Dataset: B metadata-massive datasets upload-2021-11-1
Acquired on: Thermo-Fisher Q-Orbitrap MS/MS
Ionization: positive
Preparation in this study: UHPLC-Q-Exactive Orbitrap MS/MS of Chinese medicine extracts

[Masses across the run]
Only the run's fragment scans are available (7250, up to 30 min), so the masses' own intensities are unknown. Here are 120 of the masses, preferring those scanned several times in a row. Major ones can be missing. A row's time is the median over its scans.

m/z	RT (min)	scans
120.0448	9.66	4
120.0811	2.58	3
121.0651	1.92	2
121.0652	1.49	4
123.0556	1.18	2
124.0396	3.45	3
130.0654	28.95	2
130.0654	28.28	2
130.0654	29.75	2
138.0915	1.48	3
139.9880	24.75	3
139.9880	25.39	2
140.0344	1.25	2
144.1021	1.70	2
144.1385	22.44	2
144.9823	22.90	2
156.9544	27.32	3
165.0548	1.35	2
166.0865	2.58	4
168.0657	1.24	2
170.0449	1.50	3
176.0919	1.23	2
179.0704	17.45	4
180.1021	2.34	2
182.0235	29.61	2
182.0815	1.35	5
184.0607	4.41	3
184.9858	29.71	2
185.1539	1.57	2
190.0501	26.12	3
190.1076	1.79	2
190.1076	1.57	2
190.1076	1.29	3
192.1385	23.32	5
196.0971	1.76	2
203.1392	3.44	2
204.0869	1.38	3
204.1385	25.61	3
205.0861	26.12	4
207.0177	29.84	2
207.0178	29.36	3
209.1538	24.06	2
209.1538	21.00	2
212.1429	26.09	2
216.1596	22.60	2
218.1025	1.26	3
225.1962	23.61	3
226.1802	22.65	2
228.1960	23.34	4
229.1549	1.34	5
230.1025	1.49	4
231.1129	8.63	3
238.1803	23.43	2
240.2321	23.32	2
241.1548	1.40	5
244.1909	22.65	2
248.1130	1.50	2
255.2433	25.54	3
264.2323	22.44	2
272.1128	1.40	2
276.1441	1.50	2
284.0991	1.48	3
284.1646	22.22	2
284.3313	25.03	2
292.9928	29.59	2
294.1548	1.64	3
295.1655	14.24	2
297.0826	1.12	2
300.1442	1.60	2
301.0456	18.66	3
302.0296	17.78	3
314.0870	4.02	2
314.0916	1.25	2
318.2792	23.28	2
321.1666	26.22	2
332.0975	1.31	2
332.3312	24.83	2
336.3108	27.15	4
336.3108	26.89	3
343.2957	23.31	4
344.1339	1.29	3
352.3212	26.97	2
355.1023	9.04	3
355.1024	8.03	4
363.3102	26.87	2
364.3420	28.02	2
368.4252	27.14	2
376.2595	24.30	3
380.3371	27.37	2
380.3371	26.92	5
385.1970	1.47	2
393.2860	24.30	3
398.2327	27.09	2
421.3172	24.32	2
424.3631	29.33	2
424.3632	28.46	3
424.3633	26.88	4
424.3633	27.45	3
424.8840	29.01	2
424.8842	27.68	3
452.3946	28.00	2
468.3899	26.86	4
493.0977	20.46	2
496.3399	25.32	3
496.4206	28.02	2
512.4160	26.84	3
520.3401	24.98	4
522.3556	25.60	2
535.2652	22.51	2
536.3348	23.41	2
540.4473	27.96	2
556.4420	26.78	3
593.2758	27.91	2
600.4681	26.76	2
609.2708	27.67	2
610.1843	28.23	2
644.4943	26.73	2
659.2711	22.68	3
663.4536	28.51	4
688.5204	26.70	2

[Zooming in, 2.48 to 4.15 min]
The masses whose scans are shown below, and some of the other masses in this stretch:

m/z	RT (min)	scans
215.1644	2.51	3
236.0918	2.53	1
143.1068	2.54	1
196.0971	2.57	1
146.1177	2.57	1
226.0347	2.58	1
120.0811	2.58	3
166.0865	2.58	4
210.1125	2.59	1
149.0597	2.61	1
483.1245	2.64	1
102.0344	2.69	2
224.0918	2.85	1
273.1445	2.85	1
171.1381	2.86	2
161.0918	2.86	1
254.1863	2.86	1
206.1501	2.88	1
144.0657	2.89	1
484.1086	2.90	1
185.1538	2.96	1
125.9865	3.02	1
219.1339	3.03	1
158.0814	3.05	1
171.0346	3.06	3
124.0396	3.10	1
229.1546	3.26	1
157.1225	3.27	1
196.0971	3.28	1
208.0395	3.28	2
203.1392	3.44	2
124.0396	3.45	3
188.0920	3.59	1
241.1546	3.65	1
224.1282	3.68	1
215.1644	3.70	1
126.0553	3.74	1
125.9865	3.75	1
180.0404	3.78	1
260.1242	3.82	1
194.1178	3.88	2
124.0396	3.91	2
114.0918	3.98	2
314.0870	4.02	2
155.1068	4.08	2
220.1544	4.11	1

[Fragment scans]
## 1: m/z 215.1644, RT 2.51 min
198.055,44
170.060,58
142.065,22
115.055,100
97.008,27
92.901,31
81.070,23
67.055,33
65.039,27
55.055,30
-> Composition C12H23O3+; not identified further. This scan alone may not settle the call.

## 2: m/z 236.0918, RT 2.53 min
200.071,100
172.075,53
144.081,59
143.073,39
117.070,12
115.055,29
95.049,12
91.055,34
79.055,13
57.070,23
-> Likely formula C12H13NO4 ([M+H]+, ion C12H14NO4+).
Peaks: 57.070 C4H9+ | 79.055 C6H7+ | 91.055 C7H7+ | 95.049 C6H7O+ | 115.055 C9H7+ | 117.070 C9H9+ | 143.073 C10H9N+• | 144.081 C10H10N+ | 200.071 C12H10NO2+
Candidates for C12H13NO4 [M+H]+, with the chance of each: O=Cc1ccc(CO)n1Cc1ccc(CO)o1: 0.07 | 8-hydroxy-4-(1-hydroxyethyl)quinoline-2-carboxylic acid, CC(O)c1cc(C(=O)O)nc2c1C=CCC2O: 0.07 | none of these: 0.86

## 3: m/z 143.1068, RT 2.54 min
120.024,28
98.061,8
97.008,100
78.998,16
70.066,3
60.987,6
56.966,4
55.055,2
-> Best ion formula, uncertain: C8H15O2+. May be an in-source fragment. Much of the strong signal is not assigned to this ion.

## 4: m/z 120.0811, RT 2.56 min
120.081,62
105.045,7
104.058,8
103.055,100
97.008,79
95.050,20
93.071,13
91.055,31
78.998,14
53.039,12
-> Composition C8H10N+; not identified further. May be an in-source fragment.
Peaks: 53.039 C4H5+ | 91.055 C7H7+ | 93.071 C7H9+ | 103.055 C8H7+ | 120.081 precursor

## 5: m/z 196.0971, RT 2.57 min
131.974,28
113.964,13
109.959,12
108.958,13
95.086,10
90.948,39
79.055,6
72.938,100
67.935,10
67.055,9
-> By mass alone: 95.086 C7H11+, 79.055 C6H7+, 67.055 C5H7+.

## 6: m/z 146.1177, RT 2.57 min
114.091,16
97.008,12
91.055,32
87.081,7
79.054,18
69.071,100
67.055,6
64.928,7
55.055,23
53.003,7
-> Composition C7H16NO2+; not identified further.
Peaks: 53.003 C3HO+ | 55.055 C4H7+ | 67.055 C5H7+ | 69.071 C5H9+ | 79.054 C6H7+ | 87.081 C5H11O+ | 114.091 C6H12NO+

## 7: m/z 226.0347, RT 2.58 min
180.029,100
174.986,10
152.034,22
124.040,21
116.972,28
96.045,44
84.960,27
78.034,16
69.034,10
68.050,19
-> Likely formula C9H7NO6 ([M+H]+, ion C9H8NO6+).
Peaks: 69.034 C4H5O+ | 78.034 C5H4N+ | 96.045 C5H6NO+ | 124.040 C6H6NO2+ | 152.034 C7H6NO3+ | 180.029 C8H6NO4+

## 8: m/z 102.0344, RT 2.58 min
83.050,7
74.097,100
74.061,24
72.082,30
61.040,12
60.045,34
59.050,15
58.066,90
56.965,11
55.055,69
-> Not annotated.

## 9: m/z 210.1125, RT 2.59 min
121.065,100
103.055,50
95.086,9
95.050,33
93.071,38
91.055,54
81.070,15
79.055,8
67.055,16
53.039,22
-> Composition C11H16NO3+; not identified further.
Peaks: 53.039 C4H5+ | 67.055 C5H7+ | 79.055 C6H7+ | 81.070 C6H9+ | 91.055 C7H7+ | 93.071 C7H9+ | 95.050 C6H7O+ | 95.086 C7H11+ | 103.055 C8H7+ | 121.065 C8H9O+

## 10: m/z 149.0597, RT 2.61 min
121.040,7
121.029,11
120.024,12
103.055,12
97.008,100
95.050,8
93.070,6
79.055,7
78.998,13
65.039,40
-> Composition C9H9O2+; not identified further.

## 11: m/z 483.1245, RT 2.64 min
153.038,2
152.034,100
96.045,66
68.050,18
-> Formula candidates: C20H23N2O12+ 0.82. If right, neutral C20H22N2O12, [M+H]+. Under C20H23N2O12+: peaks explained: 152.034 C7H6NO3+, 96.045 C5H6NO+, 68.050 C4H6N+.

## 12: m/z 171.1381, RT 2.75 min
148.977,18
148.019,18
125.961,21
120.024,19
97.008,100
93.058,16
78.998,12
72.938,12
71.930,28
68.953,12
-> Likely formula C10H18O2 ([M+H]+, ion C10H19O2+). Much of the strong signal is not assigned to this ion.

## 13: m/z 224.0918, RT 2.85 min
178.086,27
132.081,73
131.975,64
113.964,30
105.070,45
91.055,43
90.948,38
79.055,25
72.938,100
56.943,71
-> Likely formula C11H13NO4 ([M+H]+, ion C11H14NO4+).
Peaks: 79.055 C6H7+ | 91.055 C7H7+ | 105.070 C8H9+ | 132.081 C9H10N+ | 178.086 C10H12NO2+

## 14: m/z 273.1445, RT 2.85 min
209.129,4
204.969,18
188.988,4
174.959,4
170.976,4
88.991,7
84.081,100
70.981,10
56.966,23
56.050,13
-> Best ion formula, uncertain: C12H21N2O5+.
Peaks: 56.050 C3H6N+ | 84.081 C5H10N+

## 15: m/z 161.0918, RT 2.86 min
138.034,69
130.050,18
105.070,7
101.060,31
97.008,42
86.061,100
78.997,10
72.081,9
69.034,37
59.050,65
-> Losses from the precursor: CH5N to 130.050, C2H5NO2 to 86.061. By mass alone: 130.050 C5H8NO3+, 101.060 C5H9O2+, 86.061 C4H8NO+, 72.081 C4H10N+.

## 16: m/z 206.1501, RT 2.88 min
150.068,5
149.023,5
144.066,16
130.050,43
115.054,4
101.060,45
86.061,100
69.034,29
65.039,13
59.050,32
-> Best ion formula, uncertain: C8H20N3O3+. This ion alone may not settle the call.
Peaks: 59.050 C3H7O+ | 65.039 C5H5+ | 69.034 C4H5O+ | 86.061 C4H8NO+ | 101.060 C5H9O2+

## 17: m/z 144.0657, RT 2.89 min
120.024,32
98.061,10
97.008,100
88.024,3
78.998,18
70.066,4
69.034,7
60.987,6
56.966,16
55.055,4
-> Best ion formula, uncertain: C6H10NO3+. Much of the strong signal is not assigned to this ion.

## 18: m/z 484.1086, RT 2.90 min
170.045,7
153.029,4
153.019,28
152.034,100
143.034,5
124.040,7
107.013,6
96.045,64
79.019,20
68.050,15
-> Composition C20H22NO13+; not identified further.
Peaks: 68.050 C4H6N+ | 79.019 C5H3O+ | 96.045 C5H6NO+ | 124.040 C6H6NO2+ | 143.034 C6H7O4+ | 152.034 C7H6NO3+ | 153.019 C7H5O4+ | 170.045 C7H8NO4+

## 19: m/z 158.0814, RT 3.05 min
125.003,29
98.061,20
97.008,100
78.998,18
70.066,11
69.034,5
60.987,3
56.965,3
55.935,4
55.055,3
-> Best ion formula, uncertain: C7H12NO3+. The call may need more than this one scan. Much of the strong signal is not assigned to this ion.

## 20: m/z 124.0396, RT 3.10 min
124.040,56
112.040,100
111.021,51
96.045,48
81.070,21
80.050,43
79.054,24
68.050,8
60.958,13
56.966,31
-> Likely formula C6H5NO2 ([M+H]+, ion C6H6NO2+).
Peaks: 68.050 C4H6N+ | 80.050 C5H6N+ | 96.045 C5H6NO+ | 124.040 precursor
Candidates, with the chance of each: nicotinic acid, O=C(O)c1cccnc1 as [M+H]+: 0.19 | 1-(hydroxymethyl)pyrrole-2-carboxylic acid, O=C(O)c1cccn1CO as [M+H-H2O]+: 0.03 | none of these: 0.78

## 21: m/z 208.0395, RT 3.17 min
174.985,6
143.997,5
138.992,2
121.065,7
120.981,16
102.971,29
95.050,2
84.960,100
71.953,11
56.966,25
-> Likely inorganic or metal-containing ion.

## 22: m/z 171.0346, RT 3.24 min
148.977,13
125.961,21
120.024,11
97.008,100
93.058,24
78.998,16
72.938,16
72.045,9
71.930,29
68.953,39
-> Unassigned.

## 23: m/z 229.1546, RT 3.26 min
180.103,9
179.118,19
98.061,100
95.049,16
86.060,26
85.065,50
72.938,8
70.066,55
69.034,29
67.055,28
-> Best ion formula, uncertain: C11H21N2O3+.
Peaks: 67.055 C5H7+ | 69.034 C4H5O+ | 70.066 C4H8N+ | 85.065 C5H9O+ | 86.060 C4H8NO+ | 95.049 C6H7O+ | 98.061 C5H8NO+ | 179.118 C10H15N2O+ | 180.103 C10H14NO2+

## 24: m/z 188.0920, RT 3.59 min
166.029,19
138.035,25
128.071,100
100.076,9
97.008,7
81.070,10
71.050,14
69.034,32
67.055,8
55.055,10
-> Composition C8H14NO4+; not identified further.
Peaks: 55.055 C4H7+ | 67.055 C5H7+ | 69.034 C4H5O+ | 71.050 C4H7O+ | 81.070 C6H9+ | 100.076 C5H10NO+ | 128.071 C6H10NO2+

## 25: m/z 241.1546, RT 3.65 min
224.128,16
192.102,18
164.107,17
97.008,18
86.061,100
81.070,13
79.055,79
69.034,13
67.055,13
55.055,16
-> Best ion formula, uncertain: C12H21N2O3+.
Peaks: 55.055 C4H7+ | 67.055 C5H7+ | 69.034 C4H5O+ | 79.055 C6H7+ | 81.070 C6H9+ | 86.061 C4H8NO+ | 164.107 C10H14NO+ | 192.102 C11H14NO2+ | 224.128 C12H18NO3+

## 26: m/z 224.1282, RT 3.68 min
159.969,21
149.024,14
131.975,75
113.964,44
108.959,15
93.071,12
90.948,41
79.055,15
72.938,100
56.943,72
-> Best ion formula, uncertain: C12H18NO3+. The call may need more than this one scan. Much of the strong signal is not assigned to this ion.

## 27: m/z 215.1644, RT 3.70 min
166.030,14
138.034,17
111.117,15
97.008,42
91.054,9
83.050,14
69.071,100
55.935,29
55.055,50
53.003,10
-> Composition C12H23O3+; not identified further.
Peaks: 53.003 C3HO+ | 55.055 C4H7+ | 69.071 C5H9+ | 83.050 C5H7O+ | 91.054 C7H7+ | 111.117 C8H15+

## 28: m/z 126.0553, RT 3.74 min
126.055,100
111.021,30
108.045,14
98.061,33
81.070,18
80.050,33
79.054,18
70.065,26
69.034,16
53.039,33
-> Composition C6H8NO2+; not identified further.
Peaks: 53.039 C4H5+ | 69.034 C4H5O+ | 70.065 C4H8N+ | 80.050 C5H6N+ | 98.061 C5H8NO+ | 108.045 C6H6NO+ | 126.055 precursor

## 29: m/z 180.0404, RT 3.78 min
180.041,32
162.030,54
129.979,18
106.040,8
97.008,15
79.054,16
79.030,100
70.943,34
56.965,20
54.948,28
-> Likely formula C7H5N3O3 ([M+H]+, ion C7H6N3O3+).
Peaks: 79.030 C4H3N2+ | 106.040 C5H4N3+ | 162.030 C7H4N3O2+ | 180.041 precursor

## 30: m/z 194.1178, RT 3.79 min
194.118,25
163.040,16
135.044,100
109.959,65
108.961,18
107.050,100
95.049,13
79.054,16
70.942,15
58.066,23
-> Likely formula C11H15NO2 ([M+H]+, ion C11H16NO2+).
Peaks: 58.066 C3H8N+ | 79.054 C6H7+ | 95.049 C6H7O+ | 107.050 C7H7O+ | 135.044 C8H7O2+ | 194.118 precursor

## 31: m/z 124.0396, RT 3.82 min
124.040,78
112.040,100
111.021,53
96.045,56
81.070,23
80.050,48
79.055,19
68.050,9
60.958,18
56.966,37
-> Likely formula C6H5NO2 ([M+H]+, ion C6H6NO2+).
Peaks: 68.050 C4H6N+ | 80.050 C5H6N+ | 96.045 C5H6NO+ | 124.040 precursor
Candidates, with the chance of each: nicotinic acid, O=C(O)c1cccnc1 as [M+H]+: 0.19 | 1-(hydroxymethyl)pyrrole-2-carboxylic acid, O=C(O)c1cccn1CO as [M+H-H2O]+: 0.03 | none of these: 0.78

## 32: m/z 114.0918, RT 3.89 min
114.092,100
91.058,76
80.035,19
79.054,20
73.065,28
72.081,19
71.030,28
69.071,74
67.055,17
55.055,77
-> Composition C6H12NO+; not identified further.
Peaks: 55.055 C4H7+ | 67.055 C5H7+ | 69.071 C5H9+ | 72.081 C4H10N+ | 73.065 C4H9O+ | 79.054 C6H7+ | 114.092 precursor

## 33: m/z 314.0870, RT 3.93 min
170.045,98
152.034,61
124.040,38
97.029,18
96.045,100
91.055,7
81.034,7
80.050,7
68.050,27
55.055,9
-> Composition C13H16NO8+; not identified further.
Peaks: 55.055 C4H7+ | 68.050 C4H6N+ | 80.050 C5H6N+ | 81.034 C5H5O+ | 91.055 C7H7+ | 96.045 C5H6NO+ | 97.029 C5H5O2+ | 124.040 C6H6NO2+ | 152.034 C7H6NO3+ | 170.045 C7H8NO4+

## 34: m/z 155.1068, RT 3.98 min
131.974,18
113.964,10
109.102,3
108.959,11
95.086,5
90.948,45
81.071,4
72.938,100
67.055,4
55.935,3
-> Likely formula C9H14O2 ([M+H]+, ion C9H15O2+). Much of the strong signal is not assigned to this ion.

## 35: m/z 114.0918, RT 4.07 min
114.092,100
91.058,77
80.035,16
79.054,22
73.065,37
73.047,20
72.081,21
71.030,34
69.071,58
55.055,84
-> Composition C6H12NO+; not identified further.
Peaks: 55.055 C4H7+ | 69.071 C5H9+ | 72.081 C4H10N+ | 73.065 C4H9O+ | 79.054 C6H7+ | 114.092 precursor

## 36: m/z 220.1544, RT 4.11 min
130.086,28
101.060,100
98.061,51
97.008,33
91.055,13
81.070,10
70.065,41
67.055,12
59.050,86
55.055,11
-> Composition C10H22NO4+; not identified further.
Peaks: 55.055 C4H7+ | 59.050 C3H7O+ | 67.055 C5H7+ | 70.065 C4H8N+ | 81.070 C6H9+ | 91.055 C7H7+ | 98.061 C5H8NO+ | 101.060 C5H9O2+ | 130.086 C6H12NO2+

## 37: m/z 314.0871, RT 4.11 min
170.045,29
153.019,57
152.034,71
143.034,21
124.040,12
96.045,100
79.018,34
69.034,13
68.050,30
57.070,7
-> Likely formula C13H15NO8 ([M+H]+, ion C13H16NO8+).
Peaks: 57.070 C4H9+ | 68.050 C4H6N+ | 69.034 C4H5O+ | 79.018 C5H3O+ | 96.045 C5H6NO+ | 124.040 C6H6NO2+ | 143.034 C6H7O4+ | 152.034 C7H6NO3+ | 153.019 C7H5O4+ | 170.045 C7H8NO4+

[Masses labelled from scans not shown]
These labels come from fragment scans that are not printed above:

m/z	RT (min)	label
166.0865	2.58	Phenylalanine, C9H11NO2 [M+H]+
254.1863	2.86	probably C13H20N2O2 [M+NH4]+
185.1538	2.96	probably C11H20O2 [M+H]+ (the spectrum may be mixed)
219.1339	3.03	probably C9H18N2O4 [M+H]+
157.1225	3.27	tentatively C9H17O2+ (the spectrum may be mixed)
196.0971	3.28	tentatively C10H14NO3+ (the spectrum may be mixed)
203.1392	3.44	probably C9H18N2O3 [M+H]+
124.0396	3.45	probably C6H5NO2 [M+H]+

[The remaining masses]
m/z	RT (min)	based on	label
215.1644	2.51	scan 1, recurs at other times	probably C12H23O3+ (perhaps background, or a peak's tail)
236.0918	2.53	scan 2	probably C12H13NO4 [M+H]+
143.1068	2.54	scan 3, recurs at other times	tentatively C8H15O2+ (the spectrum may be mixed) (perhaps background, or a peak's tail)
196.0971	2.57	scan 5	not assigned
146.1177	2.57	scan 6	C7H16NO2+
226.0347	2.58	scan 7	probably C9H7NO6 [M+H]+
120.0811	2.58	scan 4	C8H10N+
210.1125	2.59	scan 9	C11H16NO3+
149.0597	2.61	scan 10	probably C9H9O2+
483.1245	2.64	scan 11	not assigned
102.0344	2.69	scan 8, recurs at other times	not assigned (perhaps background, or a peak's tail)
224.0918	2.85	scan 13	probably C11H13NO4 [M+H]+
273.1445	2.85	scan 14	tentatively C12H21N2O5+
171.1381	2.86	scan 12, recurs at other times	probably C10H18O2 [M+H]+ (the spectrum may be mixed) (perhaps background, or a peak's tail)
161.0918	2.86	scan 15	not assigned
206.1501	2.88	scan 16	tentatively C8H20N3O3+
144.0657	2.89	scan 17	tentatively C6H10NO3+ (the spectrum may be mixed)
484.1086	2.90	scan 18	C20H22NO13+
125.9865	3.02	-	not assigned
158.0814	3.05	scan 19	tentatively C7H12NO3+ (the spectrum may be mixed)
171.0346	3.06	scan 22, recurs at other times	not assigned (perhaps background, or a peak's tail)
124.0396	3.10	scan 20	probably C6H5NO2 [M+H]+
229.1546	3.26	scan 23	tentatively C11H21N2O3+
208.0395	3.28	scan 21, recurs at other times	probably an inorganic or metal-containing ion (perhaps background, or a peak's tail)
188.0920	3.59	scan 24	C8H14NO4+
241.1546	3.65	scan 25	tentatively C12H21N2O3+
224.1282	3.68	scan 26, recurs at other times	tentatively C12H18NO3+ (the spectrum may be mixed) (perhaps background, or a peak's tail)
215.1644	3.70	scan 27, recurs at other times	C12H23O3+ (perhaps background, or a peak's tail)
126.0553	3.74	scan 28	C6H8NO2+
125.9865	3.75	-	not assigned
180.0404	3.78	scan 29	probably C7H5N3O3 [M+H]+
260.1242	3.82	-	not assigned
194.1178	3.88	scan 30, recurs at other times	probably C11H15NO2 [M+H]+ (perhaps background, or a peak's tail)
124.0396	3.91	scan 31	probably C6H5NO2 [M+H]+
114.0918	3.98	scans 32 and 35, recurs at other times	C6H12NO+ (perhaps background, or a peak's tail)
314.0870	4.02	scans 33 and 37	probably C13H15NO8 [M+H]+
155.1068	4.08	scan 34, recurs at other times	probably C9H14O2 [M+H]+ (the spectrum may be mixed) (perhaps background, or a peak's tail)
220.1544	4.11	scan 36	C10H22NO4+